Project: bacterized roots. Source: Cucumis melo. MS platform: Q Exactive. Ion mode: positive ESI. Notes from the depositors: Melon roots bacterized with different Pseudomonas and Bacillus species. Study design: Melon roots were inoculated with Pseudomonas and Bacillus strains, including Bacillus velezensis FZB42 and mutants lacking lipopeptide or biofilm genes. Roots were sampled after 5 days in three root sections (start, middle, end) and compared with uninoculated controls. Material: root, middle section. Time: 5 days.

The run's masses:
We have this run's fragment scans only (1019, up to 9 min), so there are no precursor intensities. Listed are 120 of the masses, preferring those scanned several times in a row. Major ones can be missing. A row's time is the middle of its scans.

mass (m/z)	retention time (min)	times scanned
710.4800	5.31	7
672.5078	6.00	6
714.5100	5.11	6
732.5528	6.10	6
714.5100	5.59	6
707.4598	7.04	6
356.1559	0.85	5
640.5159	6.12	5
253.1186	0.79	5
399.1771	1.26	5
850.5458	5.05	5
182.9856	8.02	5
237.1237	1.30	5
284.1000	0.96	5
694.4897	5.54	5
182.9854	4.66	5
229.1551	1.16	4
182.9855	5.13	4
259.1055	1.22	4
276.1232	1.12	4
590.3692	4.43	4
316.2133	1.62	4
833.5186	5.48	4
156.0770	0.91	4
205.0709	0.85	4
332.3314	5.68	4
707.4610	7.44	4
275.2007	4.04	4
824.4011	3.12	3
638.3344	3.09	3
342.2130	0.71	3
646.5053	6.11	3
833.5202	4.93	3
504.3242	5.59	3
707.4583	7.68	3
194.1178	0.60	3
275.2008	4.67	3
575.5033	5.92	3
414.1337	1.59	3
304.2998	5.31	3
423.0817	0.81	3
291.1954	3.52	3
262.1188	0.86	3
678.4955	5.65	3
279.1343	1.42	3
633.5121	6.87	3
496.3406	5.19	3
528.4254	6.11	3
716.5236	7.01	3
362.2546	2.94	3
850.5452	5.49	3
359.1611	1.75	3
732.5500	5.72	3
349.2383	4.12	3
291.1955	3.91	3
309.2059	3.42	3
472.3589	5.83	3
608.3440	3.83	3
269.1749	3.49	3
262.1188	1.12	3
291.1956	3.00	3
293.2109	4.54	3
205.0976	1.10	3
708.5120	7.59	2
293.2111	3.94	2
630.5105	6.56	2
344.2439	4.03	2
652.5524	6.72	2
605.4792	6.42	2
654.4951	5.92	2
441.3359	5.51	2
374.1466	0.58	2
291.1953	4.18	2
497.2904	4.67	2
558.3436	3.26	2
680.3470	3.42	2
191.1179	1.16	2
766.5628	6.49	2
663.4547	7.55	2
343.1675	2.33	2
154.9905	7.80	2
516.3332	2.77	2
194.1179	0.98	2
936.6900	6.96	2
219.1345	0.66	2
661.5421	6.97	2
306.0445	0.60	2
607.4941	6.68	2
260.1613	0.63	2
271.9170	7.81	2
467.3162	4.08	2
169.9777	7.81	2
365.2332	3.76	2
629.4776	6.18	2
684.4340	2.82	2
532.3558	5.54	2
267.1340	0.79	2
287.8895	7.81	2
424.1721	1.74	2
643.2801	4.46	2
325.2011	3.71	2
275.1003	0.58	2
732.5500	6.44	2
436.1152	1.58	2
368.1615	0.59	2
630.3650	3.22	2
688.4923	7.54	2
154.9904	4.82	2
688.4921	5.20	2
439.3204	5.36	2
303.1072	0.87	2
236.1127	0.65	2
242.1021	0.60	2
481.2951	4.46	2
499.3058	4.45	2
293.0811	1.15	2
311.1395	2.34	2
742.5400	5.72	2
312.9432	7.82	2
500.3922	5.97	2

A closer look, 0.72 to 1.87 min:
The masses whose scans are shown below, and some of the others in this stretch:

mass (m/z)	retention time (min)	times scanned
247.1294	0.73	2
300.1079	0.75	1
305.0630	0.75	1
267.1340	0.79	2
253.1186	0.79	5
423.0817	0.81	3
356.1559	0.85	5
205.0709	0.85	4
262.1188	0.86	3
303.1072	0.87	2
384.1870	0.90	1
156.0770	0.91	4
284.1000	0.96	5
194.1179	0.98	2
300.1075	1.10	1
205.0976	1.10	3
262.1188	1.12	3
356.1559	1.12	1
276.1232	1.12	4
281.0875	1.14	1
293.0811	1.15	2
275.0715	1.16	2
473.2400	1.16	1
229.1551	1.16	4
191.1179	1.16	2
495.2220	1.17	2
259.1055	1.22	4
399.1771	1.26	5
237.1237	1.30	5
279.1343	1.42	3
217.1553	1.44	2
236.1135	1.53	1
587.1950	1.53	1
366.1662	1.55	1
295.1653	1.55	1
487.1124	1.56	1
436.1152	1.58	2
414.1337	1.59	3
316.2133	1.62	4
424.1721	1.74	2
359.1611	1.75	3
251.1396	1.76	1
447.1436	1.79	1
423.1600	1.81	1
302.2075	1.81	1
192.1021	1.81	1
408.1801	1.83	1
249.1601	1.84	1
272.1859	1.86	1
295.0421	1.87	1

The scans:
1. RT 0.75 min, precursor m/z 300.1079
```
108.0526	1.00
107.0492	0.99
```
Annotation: Ion formula probably C13H18NO7+. A better scan would help confirm this. Some main peaks are unassigned, so the spectrum may be mixed.

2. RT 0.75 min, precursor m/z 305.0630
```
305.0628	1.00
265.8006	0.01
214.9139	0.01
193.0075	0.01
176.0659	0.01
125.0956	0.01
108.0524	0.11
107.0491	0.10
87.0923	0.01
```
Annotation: Ion formula probably C13H14NaO7+. Another ion of the same compound would help confirm this.

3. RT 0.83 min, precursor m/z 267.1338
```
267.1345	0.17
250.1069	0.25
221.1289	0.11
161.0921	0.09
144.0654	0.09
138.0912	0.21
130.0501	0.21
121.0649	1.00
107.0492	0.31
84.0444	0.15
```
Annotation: [M+H]+ of C13H18N2O4, probably gamma-glutamyltyramine, NC(CCC(=O)NCCc1ccc(O)cc1)C(=O)O. Class: Carboxylic acids and derivatives.
Structure candidates for C13H18N2O4 [M+H]+, most likely first: 0.70 gamma-glutamyltyramine, NC(CCC(=O)NCCc1ccc(O)cc1)C(=O)O; 0.03 NC(=O)CCC(NCCc1ccc(O)cc1)C(=O)O; 0.27 other
Annotated peaks: 267.1345 C13H19N2O4+ (precursor); 250.1069 C13H16NO4+ (NH3 lost); 221.1289 C12H17N2O2+ (CH2O2 lost); 161.0921 C6H13N2O3+ (*CNC(=O)CCC(N)C(=O)O); 144.0654 C6H10NO3+; 138.0912 C8H12NO+ (*NCCc1ccc(O)cc1); 130.0501 C5H8NO3+ (*C(=O)CCC(N)C(=O)O); 121.0649 C8H9O+ (*CCc1ccc(O)cc1); 107.0492 C7H7O+ hydroxybenzyl; 84.0444 C4H6NO+

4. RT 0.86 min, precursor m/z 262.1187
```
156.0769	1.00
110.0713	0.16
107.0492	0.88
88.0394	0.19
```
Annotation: C13H16N3O3+; most likely C13H15N3O3 as [M+H]+. No structure assigned. Class: Carboxylic acids and derivatives.
Annotated peaks: 156.0769 C6H10N3O2+; 110.0713 C5H8N3+; 107.0492 C7H7O+; 88.0394 C3H6NO2+

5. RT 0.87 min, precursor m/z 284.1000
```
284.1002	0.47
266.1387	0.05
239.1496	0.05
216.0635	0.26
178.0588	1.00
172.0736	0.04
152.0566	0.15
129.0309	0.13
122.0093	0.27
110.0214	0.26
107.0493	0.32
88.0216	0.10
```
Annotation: Ion formula probably C13H15N3NaO3+.
Annotated peaks: 284.1002 C13H15N3NaO3+ (precursor); 216.0635 C10H11NNaO3+ (C3H4N2 lost); 178.0588 C6H9N3NaO2+; 172.0736 C9H11NNaO+; 129.0309 C7H6NaO+; 110.0214 C3H5NNaO2+; 107.0493 C7H7O+

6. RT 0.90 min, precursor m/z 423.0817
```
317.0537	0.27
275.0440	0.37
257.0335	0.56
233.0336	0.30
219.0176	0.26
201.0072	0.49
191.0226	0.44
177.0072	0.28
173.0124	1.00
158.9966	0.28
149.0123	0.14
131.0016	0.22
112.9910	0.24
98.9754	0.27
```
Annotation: Likely metal adduct ion.

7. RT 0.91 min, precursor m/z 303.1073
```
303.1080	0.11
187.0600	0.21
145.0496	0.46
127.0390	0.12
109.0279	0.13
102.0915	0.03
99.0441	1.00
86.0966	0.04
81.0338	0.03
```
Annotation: Ion formula C13H19O8+; adduct and structure open.
Annotated peaks: 303.1080 C13H19O8+ (precursor); 187.0600 C8H11O5+; 145.0496 C6H9O4+; 127.0390 C6H7O3+; 109.0279 C6H5O2+; 99.0441 C5H7O2+

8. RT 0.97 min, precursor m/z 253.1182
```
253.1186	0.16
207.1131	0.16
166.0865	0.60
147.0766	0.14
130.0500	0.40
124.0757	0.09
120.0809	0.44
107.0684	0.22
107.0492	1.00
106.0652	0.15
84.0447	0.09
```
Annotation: [M+H]+ of C12H16N2O4; a weak lead is NC(CCC(=O)NCc1ccccc1O)C(=O)O or something close to it. Class: Carboxylic acids and derivatives.
Annotated peaks: 253.1186 C12H17N2O4+ (precursor); 207.1131 C11H15N2O2+ (CH2O2 lost); 166.0865 C9H12NO2+ (C3H5NO2 lost); 147.0766 C5H11N2O3+; 130.0500 C5H8NO3+; 124.0757 C7H10NO+; 120.0809 C8H10N+; 107.0492 C7H7O+; 106.0652 C7H8N+; 84.0447 C4H6NO+

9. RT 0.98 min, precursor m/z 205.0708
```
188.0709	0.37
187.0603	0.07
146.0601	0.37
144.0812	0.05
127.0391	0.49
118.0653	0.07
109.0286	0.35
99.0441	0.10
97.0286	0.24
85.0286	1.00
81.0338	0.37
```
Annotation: Ion formula C8H13O6+; adduct and structure open.
Annotated peaks: 187.0603 C8H11O5+ (H2O lost); 127.0391 C6H7O3+ (C2H6O3 lost); 109.0286 C6H5O2+; 99.0441 C5H7O2+; 97.0286 C5H5O2+; 85.0286 C4H5O2+; 81.0338 C5H5O+

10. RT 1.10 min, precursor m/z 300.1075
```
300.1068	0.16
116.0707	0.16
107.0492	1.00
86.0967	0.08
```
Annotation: Ion formula C13H18NO7+; adduct and structure open.
Annotated peaks: 300.1068 C13H18NO7+ (precursor); 116.0707 C5H10NO2+; 107.0492 C7H7O+; 86.0967 C5H12N+

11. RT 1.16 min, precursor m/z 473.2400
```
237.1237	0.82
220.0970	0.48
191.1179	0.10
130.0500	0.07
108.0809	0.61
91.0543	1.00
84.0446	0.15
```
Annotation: Ion formula C24H33N4O6+; adduct and structure open. Class: Carboxylic acids and derivatives.
Annotated peaks: 237.1237 C12H17N2O3+; 220.0970 C12H14NO3+; 191.1179 C11H15N2O+; 130.0500 C5H8NO3+; 108.0809 C7H10N+; 91.0543 C7H7+; 84.0446 C4H6NO+

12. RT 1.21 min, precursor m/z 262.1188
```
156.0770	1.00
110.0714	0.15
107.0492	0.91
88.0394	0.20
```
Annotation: C13H16N3O3+; most likely C13H15N3O3 as [M+H]+. No structure assigned. Class: Carboxylic acids and derivatives.
Annotated peaks: 156.0770 C6H10N3O2+; 110.0714 C5H8N3+; 107.0492 C7H7O+; 88.0394 C3H6NO2+

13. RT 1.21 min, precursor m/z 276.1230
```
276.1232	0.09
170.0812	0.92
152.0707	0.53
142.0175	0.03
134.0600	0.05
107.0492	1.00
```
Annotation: C15H18NO4+; most likely C15H17NO4 as [M+H]+. No structure assigned.
Annotated peaks: 276.1232 C15H18NO4+ (precursor); 170.0812 C8H12NO3+; 152.0707 C8H10NO2+; 134.0600 C8H8NO+; 107.0492 C7H7O+

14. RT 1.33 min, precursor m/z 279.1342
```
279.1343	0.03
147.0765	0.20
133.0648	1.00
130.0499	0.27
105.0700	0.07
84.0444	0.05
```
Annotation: C14H19N2O4+; most likely C14H18N2O4 as [M+H]+. No structure assigned. Class: Carboxylic acids and derivatives.
Structure candidates for C14H18N2O4 [M+H]+, most likely first: 0.08 NC(=O)CCC(NCC=Cc1ccc(O)cc1)C(=O)O (in silico); 0.05 NC(CCC(=O)NC1CCOc2ccccc21)C(=O)O (in silico); 0.87 other
Annotated peaks: 279.1343 C14H19N2O4+ (precursor); 147.0765 C5H11N2O3+; 133.0648 C9H9O+; 130.0499 C5H8NO3+; 105.0700 C8H9+; 84.0444 C4H6NO+

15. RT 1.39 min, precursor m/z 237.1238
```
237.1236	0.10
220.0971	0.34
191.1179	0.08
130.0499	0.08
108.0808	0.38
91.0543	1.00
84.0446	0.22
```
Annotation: C12H17N2O3+; most likely C12H16N2O3 as [M+H]+. No structure assigned. Class: Carboxylic acids and derivatives.
Structure candidates for C12H16N2O3 [M+H]+, most likely first: 0.22 2-amino-5-(benzylamino)-5-oxopentanoic acid, NC(CCC(=O)NCc1ccccc1)C(=O)O (in silico); 0.78 other
Annotated peaks: 237.1236 C12H17N2O3+ (precursor); 220.0971 C12H14NO3+ (NH3 lost); 191.1179 C11H15N2O+ (CH2O2 lost); 130.0499 C5H8NO3+; 108.0808 C7H10N+; 91.0543 C7H7+; 84.0446 C4H6NO+

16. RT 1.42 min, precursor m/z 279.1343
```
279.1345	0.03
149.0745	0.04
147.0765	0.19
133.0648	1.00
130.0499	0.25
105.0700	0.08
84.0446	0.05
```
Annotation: C14H19N2O4+; most likely C14H18N2O4 as [M+H]+. No structure assigned. Class: Carboxylic acids and derivatives.
Structure candidates for C14H18N2O4 [M+H]+, most likely first: 0.08 NC(=O)CCC(NCC=Cc1ccc(O)cc1)C(=O)O (in silico); 0.05 NC(CCC(=O)NC1CCOc2ccccc21)C(=O)O (in silico); 0.87 other
Annotated peaks: 279.1345 C14H19N2O4+ (precursor); 147.0765 C5H11N2O3+; 133.0648 C9H9O+; 130.0499 C5H8NO3+; 105.0700 C8H9+; 84.0446 C4H6NO+

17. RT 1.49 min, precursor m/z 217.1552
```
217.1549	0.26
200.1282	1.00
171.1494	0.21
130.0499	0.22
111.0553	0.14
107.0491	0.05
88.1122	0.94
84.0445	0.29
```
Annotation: C10H21N2O3+; most likely C10H20N2O3 as [M+H]+. No structure assigned. Class: Carboxylic acids and derivatives.
Structure candidates for C10H20N2O3 [M+H]+, most likely first: 0.17 2-amino-5-oxo-5-(pentylamino)pentanoic acid, CCCCCNC(=O)CCC(N)C(=O)O; 0.08 CC(C)CCNC(=O)CCC(N)C(=O)O (in silico); 0.05 2-amino-5-(2-methylbutylamino)-5-oxopentanoic acid, CCC(C)CNC(=O)CCC(N)C(=O)O (in silico); 0.70 other
Annotated peaks: 217.1549 C10H21N2O3+ (precursor); 200.1282 C10H18NO3+ (NH3 lost); 171.1494 C9H19N2O+ (CH2O2 lost); 130.0499 C5H8NO3+ (C5H13N lost); 111.0553 C5H7N2O+; 107.0491 C7H7O+; 88.1122 C5H14N+; 84.0445 C4H6NO+

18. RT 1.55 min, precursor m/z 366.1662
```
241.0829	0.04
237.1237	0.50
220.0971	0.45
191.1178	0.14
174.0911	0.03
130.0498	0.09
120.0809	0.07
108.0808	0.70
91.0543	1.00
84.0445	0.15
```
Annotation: C17H24N3O6+; most likely C17H23N3O6 as [M+H]+. No structure assigned. Class: Carboxylic acids and derivatives.
Structure candidates for C17H23N3O6 [M+H]+, most likely first: 0.23 NC(CCC(=O)NC(CCC(=O)NCc1ccccc1)C(=O)O)C(=O)O (in silico); 0.77 other
Annotated peaks: 237.1237 C12H17N2O3+; 220.0971 C12H14NO3+; 191.1178 C11H15N2O+; 130.0498 C5H8NO3+; 120.0809 C8H10N+; 108.0808 C7H10N+; 91.0543 C7H7+; 84.0445 C4H6NO+

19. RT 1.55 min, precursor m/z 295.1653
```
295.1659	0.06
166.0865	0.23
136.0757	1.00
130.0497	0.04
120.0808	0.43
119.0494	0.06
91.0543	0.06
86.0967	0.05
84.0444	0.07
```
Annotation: C15H22N2O4, [M+H]+: H-Tyr-Leu-OH or an isomer (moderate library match). C(=O)(NC(CC(C)C)C(=O)O)C(N)Cc1ccc(O)cc1. (Organic acids and derivatives / Carboxylic acids and derivatives).
Annotated peaks: 295.1659 C15H23N2O4+ (precursor); 166.0865 C9H12NO2+; 136.0757 C8H10NO+; 120.0808 C8H10N+; 119.0494 C8H7O+; 91.0543 C7H7+; 86.0967 C5H12N+; 84.0444 C4H6NO+

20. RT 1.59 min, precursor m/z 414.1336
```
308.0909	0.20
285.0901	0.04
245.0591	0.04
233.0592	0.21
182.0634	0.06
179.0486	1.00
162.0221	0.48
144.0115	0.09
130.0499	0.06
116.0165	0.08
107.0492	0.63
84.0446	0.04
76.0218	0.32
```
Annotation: [M+H]+ of C17H23N3O7S; a weak lead is S-(4-Hydroxybenzyl)glutathione, NC(CCC(=O)NC(CSCc1ccc(O)cc1)C(=O)NCC(=O)O)C(=O)O or something close to it. Class: Carboxylic acids and derivatives.
Structure candidates for C17H23N3O7S [M+H]+, most likely first: 0.17 S-(4-Hydroxybenzyl)glutathione, NC(CCC(=O)NC(CSCc1ccc(O)cc1)C(=O)NCC(=O)O)C(=O)O; 0.03 NC(CCC(=O)NC(CSCc1ccccc1O)C(=O)NCC(=O)O)C(=O)O; 0.80 other
Annotated peaks: 308.0909 C10H18N3O6S+; 182.0634 C9H12NOS+; 162.0221 C5H8NO3S+; 144.0115 C5H6NO2S+; 130.0499 C5H8NO3+; 116.0165 C4H6NOS+; 107.0492 C7H7O+; 76.0218 C2H6NS+

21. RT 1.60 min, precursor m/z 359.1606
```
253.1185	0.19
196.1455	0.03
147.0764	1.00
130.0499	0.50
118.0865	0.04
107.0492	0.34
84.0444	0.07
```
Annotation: C19H23N2O5+; most likely C19H22N2O5 as [M+H]+. No structure assigned. Class: Carboxylic acids and derivatives.
Annotated peaks: 253.1185 C12H17N2O4+; 147.0764 C5H11N2O3+; 130.0499 C5H8NO3+; 107.0492 C7H7O+; 84.0444 C4H6NO+

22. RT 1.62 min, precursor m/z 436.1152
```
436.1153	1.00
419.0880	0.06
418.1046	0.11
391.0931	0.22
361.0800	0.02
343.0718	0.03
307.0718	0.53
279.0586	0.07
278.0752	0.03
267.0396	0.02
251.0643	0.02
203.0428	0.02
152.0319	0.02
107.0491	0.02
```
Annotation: Appears at about the same time as scan 20, and the two masses fit one molecule, C17H23N3O7S, as [M+H]+ there and [M+Na]+ here. The ion is then C17H23N3NaO7S+.
Structure candidates for C17H23N3O7S [M+Na]+, most likely first: 0.18 S-(4-Hydroxybenzyl)glutathione, NC(CCC(=O)NC(CSCc1ccc(O)cc1)C(=O)NCC(=O)O)C(=O)O; 0.82 other
Annotated peaks: 436.1153 C17H23N3NaO7S+ (precursor); 419.0880 C17H20N2NaO7S+ (NH3 lost); 418.1046 C17H21N3NaO6S+ (H2O lost); 391.0931 C16H20N2NaO6S+ (CH3NO lost); 343.0718 C15H16N2NaO4S+ (C2H7NO3 lost); 307.0718 C12H16N2NaO4S+

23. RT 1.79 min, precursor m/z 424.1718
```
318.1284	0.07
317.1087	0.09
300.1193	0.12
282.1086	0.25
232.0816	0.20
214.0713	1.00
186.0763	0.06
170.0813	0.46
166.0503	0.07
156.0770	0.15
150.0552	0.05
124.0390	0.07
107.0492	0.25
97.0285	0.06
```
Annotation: Ion formula probably C19H26N3O8+.
Annotated peaks: 318.1284 C12H20N3O7+; 300.1193 C12H18N3O6+; 282.1086 C12H16N3O5+; 232.0816 C9H14NO6+; 214.0713 C9H12NO5+; 186.0763 C8H12NO4+; 170.0813 C8H12NO3+; 166.0503 C8H8NO3+; 156.0770 C6H10N3O2+; 150.0552 C8H8NO2+; 124.0390 C6H6NO2+; 107.0492 C7H7O+; 97.0285 C5H5O2+

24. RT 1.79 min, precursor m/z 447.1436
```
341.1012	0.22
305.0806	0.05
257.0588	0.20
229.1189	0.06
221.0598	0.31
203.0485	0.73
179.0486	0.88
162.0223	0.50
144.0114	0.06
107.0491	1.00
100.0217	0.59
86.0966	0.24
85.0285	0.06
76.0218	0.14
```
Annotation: Low-mass fragments fit 86.0966 C5H12N+, 85.0285 C4H5O2+. Often a marker: 86.0966 (leucine or isoleucine immonium); isomers are possible. Ranked ion formulas (unconfirmed): C18H27N2O9S+, score 0.39. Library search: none.

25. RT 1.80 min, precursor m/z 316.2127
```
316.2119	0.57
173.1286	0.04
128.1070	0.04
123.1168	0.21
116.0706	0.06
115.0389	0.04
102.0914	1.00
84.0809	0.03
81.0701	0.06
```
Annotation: C16H30NO5+; most likely C16H29NO5 as [M+H]+. No structure assigned. Class: Fatty Acyls.
Structure candidates for C16H29NO5 [M+H]+, most likely first: 0.11 COC(=O)CCC(=O)OCCN1C(C)(C)CC(O)CC1(C)C; 0.03 CC1(C)CC(OC(=O)CCCC(=O)O)CC(C)(C)N1CCO (in silico); 0.03 COC(=O)CCC(=O)OC1CC(C)(C)N(CCO)C(C)(C)C1 (in silico); 0.83 other
Annotated peaks: 316.2119 C16H30NO5+ (precursor); 123.1168 C9H15+; 116.0706 C5H10NO2+; 115.0389 C5H7O3+; 102.0914 C5H12NO+; 81.0701 C6H9+

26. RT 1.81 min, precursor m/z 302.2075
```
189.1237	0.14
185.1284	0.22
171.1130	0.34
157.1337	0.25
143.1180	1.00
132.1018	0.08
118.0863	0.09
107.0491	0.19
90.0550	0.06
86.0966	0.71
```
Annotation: C14H28N3O4+; most likely C14H27N3O4 as [M+H]+. No structure assigned.
Structure candidates for C14H27N3O4 [M+H]+, most likely first: 0.09 Ala-Val-Leu, CC(C)CC(NC(=O)C(NC(=O)C(C)N)C(C)C)C(=O)O; 0.06 Ala-Val-Ile, CCC(C)C(NC(=O)C(NC(=O)C(C)N)C(C)C)C(=O)O; 0.85 other
Annotated peaks: 189.1237 C8H17N2O3+; 185.1284 C9H17N2O2+; 171.1130 C8H15N2O2+; 157.1337 C8H17N2O+; 143.1180 C7H15N2O+; 132.1018 C6H14NO2+; 118.0863 C5H12NO2+; 107.0491 C7H7O+; 90.0550 C3H8NO2+; 86.0966 C5H12N+

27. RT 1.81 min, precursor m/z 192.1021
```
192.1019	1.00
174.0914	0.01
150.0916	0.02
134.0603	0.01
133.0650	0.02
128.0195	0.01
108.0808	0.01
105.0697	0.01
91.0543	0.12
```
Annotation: Ion formula C11H14NO2+; adduct and structure open.
Annotated peaks: 192.1019 C11H14NO2+ (precursor); 174.0914 C11H12NO+ (H2O lost); 150.0916 C9H12NO+ (C2H2O lost); 134.0603 C8H8NO+ (C3H6O lost); 133.0650 C9H9O+ (C2H5NO lost); 108.0808 C7H10N+ (C4H4O2 lost); 105.0697 C8H9+ (C3H5NO2 lost); 91.0543 C7H7+

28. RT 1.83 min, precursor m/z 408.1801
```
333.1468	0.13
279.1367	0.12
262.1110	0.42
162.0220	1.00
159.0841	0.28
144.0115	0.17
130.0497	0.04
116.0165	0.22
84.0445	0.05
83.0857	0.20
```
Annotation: C16H30N3O7S+; most likely C16H29N3O7S as [M+H]+. No structure assigned. Class: Carboxylic acids and derivatives.
Annotated peaks: 333.1468 C14H25N2O5S+ (C2H5NO2 lost); 279.1367 C11H23N2O4S+; 262.1110 C11H20NO4S+; 162.0220 C5H8NO3S+; 159.0841 C8H15OS+; 144.0115 C5H6NO2S+; 130.0497 C5H8NO3+; 116.0165 C4H6NOS+; 84.0445 C4H6NO+; 83.0857 C6H11+

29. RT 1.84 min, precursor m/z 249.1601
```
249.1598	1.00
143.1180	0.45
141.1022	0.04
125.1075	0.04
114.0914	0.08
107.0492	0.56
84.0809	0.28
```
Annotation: Ion formula C14H21N2O2+; adduct and structure open.
Annotated peaks: 249.1598 C14H21N2O2+ (precursor); 143.1180 C7H15N2O+; 141.1022 C7H13N2O+; 125.1075 C7H13N2+; 114.0914 C6H12NO+; 107.0492 C7H7O+; 84.0809 C5H10N+

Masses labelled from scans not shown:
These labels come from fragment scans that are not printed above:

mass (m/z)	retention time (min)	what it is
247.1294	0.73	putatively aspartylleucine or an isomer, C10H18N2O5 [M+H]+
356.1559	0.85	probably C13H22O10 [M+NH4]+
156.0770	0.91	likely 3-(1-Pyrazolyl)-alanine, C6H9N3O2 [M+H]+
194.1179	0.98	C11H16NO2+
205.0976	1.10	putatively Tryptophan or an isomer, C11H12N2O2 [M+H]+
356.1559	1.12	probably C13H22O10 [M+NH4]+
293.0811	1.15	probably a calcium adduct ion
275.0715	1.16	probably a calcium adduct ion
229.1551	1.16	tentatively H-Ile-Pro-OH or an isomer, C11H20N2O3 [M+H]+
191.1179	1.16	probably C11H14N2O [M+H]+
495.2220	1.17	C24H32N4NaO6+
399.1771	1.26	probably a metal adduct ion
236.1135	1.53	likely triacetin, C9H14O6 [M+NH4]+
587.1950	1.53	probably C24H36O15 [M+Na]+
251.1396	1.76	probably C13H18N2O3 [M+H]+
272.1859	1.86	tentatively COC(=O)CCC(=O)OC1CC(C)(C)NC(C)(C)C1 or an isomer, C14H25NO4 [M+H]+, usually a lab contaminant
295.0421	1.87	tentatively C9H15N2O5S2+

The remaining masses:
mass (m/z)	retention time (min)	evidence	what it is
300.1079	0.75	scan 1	tentatively C13H18NO7+ (the spectrum may be mixed)
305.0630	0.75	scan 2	tentatively C13H14NaO7+
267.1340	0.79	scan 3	likely gamma-glutamyltyramine, C13H18N2O4 [M+H]+
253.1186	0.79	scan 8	tentatively NC(CCC(=O)NCc1ccccc1O)C(=O)O or an isomer, C12H16N2O4 [M+H]+
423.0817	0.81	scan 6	probably a metal adduct ion
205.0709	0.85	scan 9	C8H13O6+
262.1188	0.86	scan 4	probably C13H15N3O3 [M+H]+
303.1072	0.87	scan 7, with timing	probably [M+H-2H2O]+ of the molecule that gives 356.1559 (C13H22O10)
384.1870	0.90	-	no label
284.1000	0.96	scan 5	tentatively C13H15N3NaO3+
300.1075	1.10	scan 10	C13H18NO7+
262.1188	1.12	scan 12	probably C13H15N3O3 [M+H]+
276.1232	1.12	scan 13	probably C15H17NO4 [M+H]+
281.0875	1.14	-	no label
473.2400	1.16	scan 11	C24H33N4O6+
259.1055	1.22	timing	probably [M+Na]+ of the molecule that gives 237.1237 (C12H16N2O3)
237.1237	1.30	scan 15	probably C12H16N2O3 [M+H]+
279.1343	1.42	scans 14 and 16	probably C14H18N2O4 [M+H]+
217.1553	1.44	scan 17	probably C10H20N2O3 [M+H]+
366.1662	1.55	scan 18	probably C17H23N3O6 [M+H]+
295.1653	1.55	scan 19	tentatively H-Tyr-Leu-OH or an isomer, C15H22N2O4 [M+H]+
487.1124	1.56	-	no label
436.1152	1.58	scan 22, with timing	probably [M+Na]+ of the molecule that gives 414.1337 (tentatively S-(4-Hydroxybenzyl)glutathione or an isomer)
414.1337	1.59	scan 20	tentatively S-(4-Hydroxybenzyl)glutathione or an isomer, C17H23N3O7S [M+H]+
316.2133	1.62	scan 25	probably C16H29NO5 [M+H]+
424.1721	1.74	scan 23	tentatively C19H26N3O8+
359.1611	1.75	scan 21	probably C19H22N2O5 [M+H]+
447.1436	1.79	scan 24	no label
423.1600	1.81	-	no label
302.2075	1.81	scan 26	probably C14H27N3O4 [M+H]+
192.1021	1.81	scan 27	C11H14NO2+
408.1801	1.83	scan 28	probably C16H29N3O7S [M+H]+
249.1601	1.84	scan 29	C14H21N2O2+

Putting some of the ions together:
- At 0.85 min, 2 masses probably come from one molecule, C13H22O10: 356.1559 [M+NH4]+ and 303.1072 [M+H-2H2O]+.
- At 1.30 min, 2 masses probably come from one molecule, C12H16N2O3: 237.1237 [M+H]+ and 259.1055 [M+Na]+.
- At 1.59 min, 2 masses probably come from one molecule, tentatively S-(4-Hydroxybenzyl)glutathione or an isomer (C17H23N3O7S): 414.1337 [M+H]+ and 436.1152 [M+Na]+.